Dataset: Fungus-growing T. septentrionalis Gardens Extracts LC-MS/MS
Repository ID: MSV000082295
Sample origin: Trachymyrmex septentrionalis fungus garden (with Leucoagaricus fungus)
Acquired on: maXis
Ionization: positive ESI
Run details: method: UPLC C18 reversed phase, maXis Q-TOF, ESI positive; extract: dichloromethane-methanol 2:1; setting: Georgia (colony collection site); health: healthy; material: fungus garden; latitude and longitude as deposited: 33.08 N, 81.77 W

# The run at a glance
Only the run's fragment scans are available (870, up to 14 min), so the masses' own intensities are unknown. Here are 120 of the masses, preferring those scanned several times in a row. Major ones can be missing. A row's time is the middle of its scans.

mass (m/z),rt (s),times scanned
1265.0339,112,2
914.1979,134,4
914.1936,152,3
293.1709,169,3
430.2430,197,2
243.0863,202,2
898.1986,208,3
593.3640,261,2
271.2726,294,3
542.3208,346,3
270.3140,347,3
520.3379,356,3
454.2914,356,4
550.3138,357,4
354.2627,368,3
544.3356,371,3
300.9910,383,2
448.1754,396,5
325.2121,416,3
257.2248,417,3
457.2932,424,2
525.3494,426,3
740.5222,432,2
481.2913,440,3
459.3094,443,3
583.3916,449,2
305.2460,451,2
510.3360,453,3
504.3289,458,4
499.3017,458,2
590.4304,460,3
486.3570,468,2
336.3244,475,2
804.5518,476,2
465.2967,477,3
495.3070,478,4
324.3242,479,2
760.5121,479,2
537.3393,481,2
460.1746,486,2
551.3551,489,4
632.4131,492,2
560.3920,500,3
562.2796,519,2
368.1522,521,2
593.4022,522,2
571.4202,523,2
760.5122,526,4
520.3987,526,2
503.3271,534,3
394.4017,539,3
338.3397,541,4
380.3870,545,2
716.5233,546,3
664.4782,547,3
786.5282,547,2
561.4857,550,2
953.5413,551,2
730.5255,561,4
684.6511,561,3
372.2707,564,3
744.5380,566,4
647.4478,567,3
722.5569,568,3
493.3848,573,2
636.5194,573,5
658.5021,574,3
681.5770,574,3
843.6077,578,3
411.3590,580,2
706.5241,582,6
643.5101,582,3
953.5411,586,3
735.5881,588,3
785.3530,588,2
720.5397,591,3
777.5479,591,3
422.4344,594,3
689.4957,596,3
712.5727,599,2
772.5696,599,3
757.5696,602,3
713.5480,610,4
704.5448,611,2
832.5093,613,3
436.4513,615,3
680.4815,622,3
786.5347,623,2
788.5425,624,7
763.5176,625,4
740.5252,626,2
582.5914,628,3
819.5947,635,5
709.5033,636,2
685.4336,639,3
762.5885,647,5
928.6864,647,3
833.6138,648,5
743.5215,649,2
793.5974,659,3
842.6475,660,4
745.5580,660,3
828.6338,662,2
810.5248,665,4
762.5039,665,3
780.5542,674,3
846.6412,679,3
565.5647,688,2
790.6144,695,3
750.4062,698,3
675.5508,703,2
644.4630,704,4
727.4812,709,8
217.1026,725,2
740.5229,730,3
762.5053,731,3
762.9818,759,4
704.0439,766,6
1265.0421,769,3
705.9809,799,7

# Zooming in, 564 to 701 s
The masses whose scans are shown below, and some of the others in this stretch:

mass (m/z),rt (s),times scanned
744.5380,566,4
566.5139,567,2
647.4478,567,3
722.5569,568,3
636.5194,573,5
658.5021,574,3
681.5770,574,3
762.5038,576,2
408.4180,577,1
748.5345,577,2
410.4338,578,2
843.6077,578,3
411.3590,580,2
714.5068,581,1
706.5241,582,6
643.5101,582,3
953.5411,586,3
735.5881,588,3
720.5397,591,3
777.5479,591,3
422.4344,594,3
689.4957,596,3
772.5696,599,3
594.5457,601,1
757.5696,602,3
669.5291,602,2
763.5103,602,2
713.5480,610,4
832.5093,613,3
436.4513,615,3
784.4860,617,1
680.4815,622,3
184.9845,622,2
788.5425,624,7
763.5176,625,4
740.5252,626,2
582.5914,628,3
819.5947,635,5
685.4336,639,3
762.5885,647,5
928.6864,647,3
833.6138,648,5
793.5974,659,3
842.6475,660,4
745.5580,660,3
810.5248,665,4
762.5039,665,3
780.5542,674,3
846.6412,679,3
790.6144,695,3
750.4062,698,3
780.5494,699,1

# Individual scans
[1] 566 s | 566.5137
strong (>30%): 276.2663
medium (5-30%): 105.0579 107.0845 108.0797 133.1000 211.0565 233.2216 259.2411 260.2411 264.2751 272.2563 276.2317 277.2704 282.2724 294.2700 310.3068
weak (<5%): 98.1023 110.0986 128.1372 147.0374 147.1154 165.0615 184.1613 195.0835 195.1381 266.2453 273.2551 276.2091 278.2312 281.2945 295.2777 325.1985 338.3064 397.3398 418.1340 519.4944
Tentative composition C35H68NO4+. A better scan would help confirm this.

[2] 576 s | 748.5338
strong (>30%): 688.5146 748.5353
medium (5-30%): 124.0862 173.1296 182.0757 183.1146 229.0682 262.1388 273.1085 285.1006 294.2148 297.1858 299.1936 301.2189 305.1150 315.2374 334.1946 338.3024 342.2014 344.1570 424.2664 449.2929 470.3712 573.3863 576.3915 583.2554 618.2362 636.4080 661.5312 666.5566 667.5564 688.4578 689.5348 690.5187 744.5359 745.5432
Mass differences fit C2H4O2 to 688.5146. Formula: undetermined. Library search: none.

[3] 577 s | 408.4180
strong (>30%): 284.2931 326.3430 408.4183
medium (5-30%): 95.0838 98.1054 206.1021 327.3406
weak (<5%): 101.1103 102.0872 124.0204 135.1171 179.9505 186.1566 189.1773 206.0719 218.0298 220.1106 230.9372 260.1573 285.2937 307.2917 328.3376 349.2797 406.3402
Ion C27H54NO+, likely [M+H]+ of C27H53NO; structure open. A better scan would help confirm this.
Peak assignments: 284.2931 C18H38NO+; 326.3430 C21H44NO+ (C6H10 lost); 408.4183 precursor

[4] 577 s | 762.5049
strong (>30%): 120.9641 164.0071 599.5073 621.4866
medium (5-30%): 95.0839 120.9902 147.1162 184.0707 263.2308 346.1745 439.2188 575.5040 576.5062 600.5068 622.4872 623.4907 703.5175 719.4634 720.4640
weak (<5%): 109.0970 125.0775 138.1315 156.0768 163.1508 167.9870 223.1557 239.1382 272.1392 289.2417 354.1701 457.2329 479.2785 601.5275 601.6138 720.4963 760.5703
The ion is C41H74NNaO8P+. Likely class: Glycerophospholipids.
Peak assignments: 120.9902 C4H2NaO3+; 147.1162 C11H15+; 164.0071 C6H5NaO4+•; 599.5073 C39H67O4+; 622.4872 C40H64NO4+; 719.4634 C39H69NaO8P+ (C2H5N lost)

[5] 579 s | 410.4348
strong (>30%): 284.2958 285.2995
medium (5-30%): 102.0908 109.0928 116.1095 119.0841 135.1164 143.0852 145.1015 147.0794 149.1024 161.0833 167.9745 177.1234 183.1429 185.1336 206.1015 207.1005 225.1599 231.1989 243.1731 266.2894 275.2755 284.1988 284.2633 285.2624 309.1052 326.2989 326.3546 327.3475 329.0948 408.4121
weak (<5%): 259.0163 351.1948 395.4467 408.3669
Ion C27H56NO+, likely [M+H]+ of C27H55NO; structure open. Likely class: Fatty Acyls.
Chance of each structure for C27H55NO [M+H]+: 38% N-nonyloctadecanamide, CCCCCCCCCCCCCCCCCC(=O)NCCCCCCCCC; 17% N-(7-methyloctyl)octadecanamide, CCCCCCCCCCCCCCCCCC(=O)NCCCCCCC(C)C; 45% none of these
Peak assignments: 102.0908 C5H12NO+; 135.1164 C10H15+; 284.2958 C18H38NO+

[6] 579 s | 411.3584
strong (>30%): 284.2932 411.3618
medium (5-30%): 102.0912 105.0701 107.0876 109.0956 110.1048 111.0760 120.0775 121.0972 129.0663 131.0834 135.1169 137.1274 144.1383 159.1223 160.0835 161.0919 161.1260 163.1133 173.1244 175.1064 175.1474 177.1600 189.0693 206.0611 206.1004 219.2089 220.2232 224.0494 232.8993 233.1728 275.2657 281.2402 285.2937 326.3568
Tentative composition C29H47O+. A better scan would help confirm this. Some main peaks are unassigned, so the spectrum may be mixed.

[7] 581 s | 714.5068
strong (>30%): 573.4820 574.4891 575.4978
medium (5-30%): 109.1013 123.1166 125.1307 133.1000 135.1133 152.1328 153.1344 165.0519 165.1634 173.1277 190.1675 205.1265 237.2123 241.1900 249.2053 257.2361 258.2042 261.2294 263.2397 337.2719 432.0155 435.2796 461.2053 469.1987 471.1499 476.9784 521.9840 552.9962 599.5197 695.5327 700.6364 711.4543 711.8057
Fragments are those of a phosphatidylethanolamine. Mass fits PE 34:3, C39H72NO8P, as [M+H]+.
Peak assignments: 109.1013 C8H13+; 123.1166 C9H15+; 133.1000 C10H13+; 165.1634 C12H21+; 249.2053 C13H29O4+; 337.2719 C21H37O3+; 599.5197 C36H72O4P+

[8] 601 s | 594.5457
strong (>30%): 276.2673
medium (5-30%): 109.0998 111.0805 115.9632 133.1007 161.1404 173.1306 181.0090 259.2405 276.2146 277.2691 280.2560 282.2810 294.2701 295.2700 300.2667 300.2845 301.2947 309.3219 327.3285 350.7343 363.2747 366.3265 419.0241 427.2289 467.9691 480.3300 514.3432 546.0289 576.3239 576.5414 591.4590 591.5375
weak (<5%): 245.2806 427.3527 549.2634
The ion is C37H72NO4+.
Peak assignments: 111.0805 C7H11O+; 133.1007 C10H13+; 259.2405 C19H31+; 276.2673 C19H34N+; 282.2810 C18H36NO+; 327.3285 C21H43O2+

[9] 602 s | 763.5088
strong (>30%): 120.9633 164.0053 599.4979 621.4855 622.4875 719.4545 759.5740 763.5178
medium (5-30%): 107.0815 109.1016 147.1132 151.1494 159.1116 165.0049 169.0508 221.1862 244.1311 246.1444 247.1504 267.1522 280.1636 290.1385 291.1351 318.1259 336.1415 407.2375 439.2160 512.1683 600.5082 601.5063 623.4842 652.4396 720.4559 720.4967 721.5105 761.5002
Tentative composition C41H74NNaO8P+. What was isolated is the M+1 isotope of that ion.

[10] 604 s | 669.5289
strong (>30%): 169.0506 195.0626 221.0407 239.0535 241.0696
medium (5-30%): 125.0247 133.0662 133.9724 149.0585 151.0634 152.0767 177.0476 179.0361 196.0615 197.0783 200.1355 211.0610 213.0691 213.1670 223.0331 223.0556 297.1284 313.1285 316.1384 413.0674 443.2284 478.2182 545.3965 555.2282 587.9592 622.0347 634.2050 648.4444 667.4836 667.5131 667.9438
Tentative composition C39H73O8+.

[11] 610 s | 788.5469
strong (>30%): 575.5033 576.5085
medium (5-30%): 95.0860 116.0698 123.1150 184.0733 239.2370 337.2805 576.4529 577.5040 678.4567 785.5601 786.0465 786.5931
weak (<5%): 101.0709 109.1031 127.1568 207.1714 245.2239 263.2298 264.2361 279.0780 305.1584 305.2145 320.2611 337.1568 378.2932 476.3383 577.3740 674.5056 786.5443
Ion C42H79NO10P+, likely [M+H]+ of C42H78NO10P; structure open. Likely class: Glycerophospholipids.
Chance of each structure for C42H78NO10P [M+H]+: 21% CCCCCC=CCC=CCCCCCCCC(=O)OC(COC(=O)CCCCCCCCCCCCCCC)COP(=O)(O)OCCNC(C)C(=O)O; 79% none of these
Peak assignments: 95.0860 C7H11+; 116.0698 C5H10NO2+; 184.0733 C5H15NO4P+; 239.2370 C16H31O+; 575.5033 C37H67O4+; 576.4529 C35H63NO3P+; 577.5040 C33H69O7+

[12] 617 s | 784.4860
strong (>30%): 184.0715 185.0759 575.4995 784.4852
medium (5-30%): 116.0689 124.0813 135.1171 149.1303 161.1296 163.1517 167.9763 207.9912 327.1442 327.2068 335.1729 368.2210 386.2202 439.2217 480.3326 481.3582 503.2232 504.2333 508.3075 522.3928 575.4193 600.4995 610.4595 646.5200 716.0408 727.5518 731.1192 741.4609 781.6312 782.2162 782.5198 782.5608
Precursor ion composition C45H71NO8P+; no structure assigned.
Peak assignments: 135.1171 C10H15+; 207.9912 C9H5O4P+•; 327.2068 C18H32O3P+; 503.2232 C27H36O7P+; 600.4995 C38H66NO4+; 646.5200 C43H68NO3+; 784.4852 precursor

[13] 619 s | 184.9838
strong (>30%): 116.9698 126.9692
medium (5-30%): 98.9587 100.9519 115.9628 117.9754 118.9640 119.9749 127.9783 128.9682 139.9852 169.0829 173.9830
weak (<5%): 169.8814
Reads as inorganic or metal-containing ion.

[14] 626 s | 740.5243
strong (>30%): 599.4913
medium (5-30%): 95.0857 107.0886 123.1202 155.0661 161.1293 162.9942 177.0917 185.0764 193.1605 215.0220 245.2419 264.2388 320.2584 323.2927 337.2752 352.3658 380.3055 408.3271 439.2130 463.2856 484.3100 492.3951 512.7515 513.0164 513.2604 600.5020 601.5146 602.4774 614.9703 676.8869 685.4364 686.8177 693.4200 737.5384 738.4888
Tentatively the lipid PE 36:4 (C41H74NO8P, [M+H]+).
Peak assignments: 95.0857 C7H11+; 177.0917 C11H13O2+; 320.2584 C20H34NO2+; 323.2927 C21H39O2+; 337.2752 C21H37O3+; 408.3271 C21H47NO4P+; 513.2604 C26H42O8P+; 600.5020 C38H66NO4+; 602.4774 C37H64NO5+

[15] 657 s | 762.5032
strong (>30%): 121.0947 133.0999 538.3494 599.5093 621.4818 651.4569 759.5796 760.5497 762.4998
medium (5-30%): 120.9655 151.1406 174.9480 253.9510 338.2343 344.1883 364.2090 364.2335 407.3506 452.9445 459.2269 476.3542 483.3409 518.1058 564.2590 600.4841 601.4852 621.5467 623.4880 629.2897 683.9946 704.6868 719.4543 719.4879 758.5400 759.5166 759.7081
Tentative composition C41H74NNaO8P+.

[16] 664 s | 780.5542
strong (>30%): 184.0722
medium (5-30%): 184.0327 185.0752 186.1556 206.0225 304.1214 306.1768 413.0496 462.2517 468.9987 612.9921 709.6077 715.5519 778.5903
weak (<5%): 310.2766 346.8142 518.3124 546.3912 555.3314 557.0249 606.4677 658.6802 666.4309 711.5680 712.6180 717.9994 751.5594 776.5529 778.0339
Fragments are those of a phosphatidylcholine. Mass fits PC 36:5, C44H78NO8P, as [M+H]+. Only the total of carbons and double bonds is known.
Peak assignments: 184.0722 C5H15NO4P+; 310.2766 C19H36NO2+; 546.3912 C29H57NO6P+; 606.4677 C36H65NO4P+

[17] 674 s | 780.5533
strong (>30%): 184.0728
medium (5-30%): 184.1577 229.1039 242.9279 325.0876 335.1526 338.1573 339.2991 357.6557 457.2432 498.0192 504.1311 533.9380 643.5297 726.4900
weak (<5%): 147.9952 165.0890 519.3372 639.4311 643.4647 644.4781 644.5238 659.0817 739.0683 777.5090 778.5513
phosphatidylcholine; PC 36:5; C44H78NO8P; [M+H]+.
Peak assignments: 184.0728 C5H15NO4P+; 643.5297 C41H71O5+; 644.4781 C39H67NO4P+; 644.5238 C40H70NO5+

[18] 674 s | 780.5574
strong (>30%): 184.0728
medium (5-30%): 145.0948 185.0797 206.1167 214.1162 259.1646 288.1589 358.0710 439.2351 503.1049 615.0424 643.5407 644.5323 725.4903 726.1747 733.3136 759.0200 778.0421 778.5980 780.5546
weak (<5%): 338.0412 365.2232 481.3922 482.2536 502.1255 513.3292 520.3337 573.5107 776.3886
Fragments are those of a phosphatidylcholine. Mass fits PC 36:5, C44H78NO8P, as [M+H]+. Only the total of carbons and double bonds is known.
Peak assignments: 184.0728 C5H15NO4P+; 185.0797 C9H13O4+; 206.1167 C12H16NO2+; 643.5407 C38H76O5P+; 780.5546 precursor

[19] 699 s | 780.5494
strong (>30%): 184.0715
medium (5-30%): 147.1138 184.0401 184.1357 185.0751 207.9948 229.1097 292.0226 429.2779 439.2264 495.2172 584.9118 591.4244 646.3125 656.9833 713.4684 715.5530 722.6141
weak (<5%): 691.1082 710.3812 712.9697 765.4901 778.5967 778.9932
Fragments are those of a phosphatidylcholine. Mass fits PC 36:5, C44H78NO8P, as [M+H]+. Only the total of carbons and double bonds is known.
Peak assignments: 184.0401 C11H6NO2+; 229.1097 C14H15NO2+•; 439.2264 C23H36O6P+

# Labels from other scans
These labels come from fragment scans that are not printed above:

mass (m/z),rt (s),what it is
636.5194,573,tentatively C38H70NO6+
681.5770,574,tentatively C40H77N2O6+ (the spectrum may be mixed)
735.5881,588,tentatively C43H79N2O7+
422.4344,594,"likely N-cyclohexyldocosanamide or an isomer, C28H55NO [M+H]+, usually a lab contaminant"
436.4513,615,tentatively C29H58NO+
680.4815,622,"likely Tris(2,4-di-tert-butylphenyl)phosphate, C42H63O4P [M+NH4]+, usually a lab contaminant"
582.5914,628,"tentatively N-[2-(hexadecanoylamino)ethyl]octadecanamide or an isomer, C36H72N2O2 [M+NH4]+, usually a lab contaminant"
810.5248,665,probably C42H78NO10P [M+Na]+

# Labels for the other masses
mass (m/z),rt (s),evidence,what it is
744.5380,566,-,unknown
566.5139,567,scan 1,tentatively C35H68NO4+
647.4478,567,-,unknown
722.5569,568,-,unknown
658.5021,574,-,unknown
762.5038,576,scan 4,C41H74NNaO8P+
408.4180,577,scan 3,probably C27H53NO [M+H]+
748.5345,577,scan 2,unknown
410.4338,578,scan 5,probably C27H55NO [M+H]+
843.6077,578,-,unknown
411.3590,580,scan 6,tentatively C29H47O+ (the spectrum may be mixed)
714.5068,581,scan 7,"PE 34:3, C39H72NO8P [M+H]+"
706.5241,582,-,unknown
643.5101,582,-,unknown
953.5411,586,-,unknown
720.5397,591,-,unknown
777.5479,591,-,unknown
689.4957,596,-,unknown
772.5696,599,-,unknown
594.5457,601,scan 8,C37H72NO4+
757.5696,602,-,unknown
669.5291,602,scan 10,tentatively C39H73O8+
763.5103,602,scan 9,perhaps an isotope peak of C41H74NNaO8P+
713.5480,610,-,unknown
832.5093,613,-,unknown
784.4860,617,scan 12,C45H71NO8P+
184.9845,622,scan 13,probably an inorganic or metal-containing ion
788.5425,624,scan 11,probably C42H78NO10P [M+H]+
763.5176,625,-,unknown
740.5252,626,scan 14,"tentatively PE 36:4, C41H74NO8P [M+H]+"
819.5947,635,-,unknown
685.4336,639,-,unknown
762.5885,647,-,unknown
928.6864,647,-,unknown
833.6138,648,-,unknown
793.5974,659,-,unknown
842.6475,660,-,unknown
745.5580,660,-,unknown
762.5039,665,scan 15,tentatively C41H74NNaO8P+
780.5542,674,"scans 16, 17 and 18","PC 36:5, C44H78NO8P [M+H]+"
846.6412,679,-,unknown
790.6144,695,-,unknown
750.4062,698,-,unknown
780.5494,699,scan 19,"PC 36:5, C44H78NO8P [M+H]+"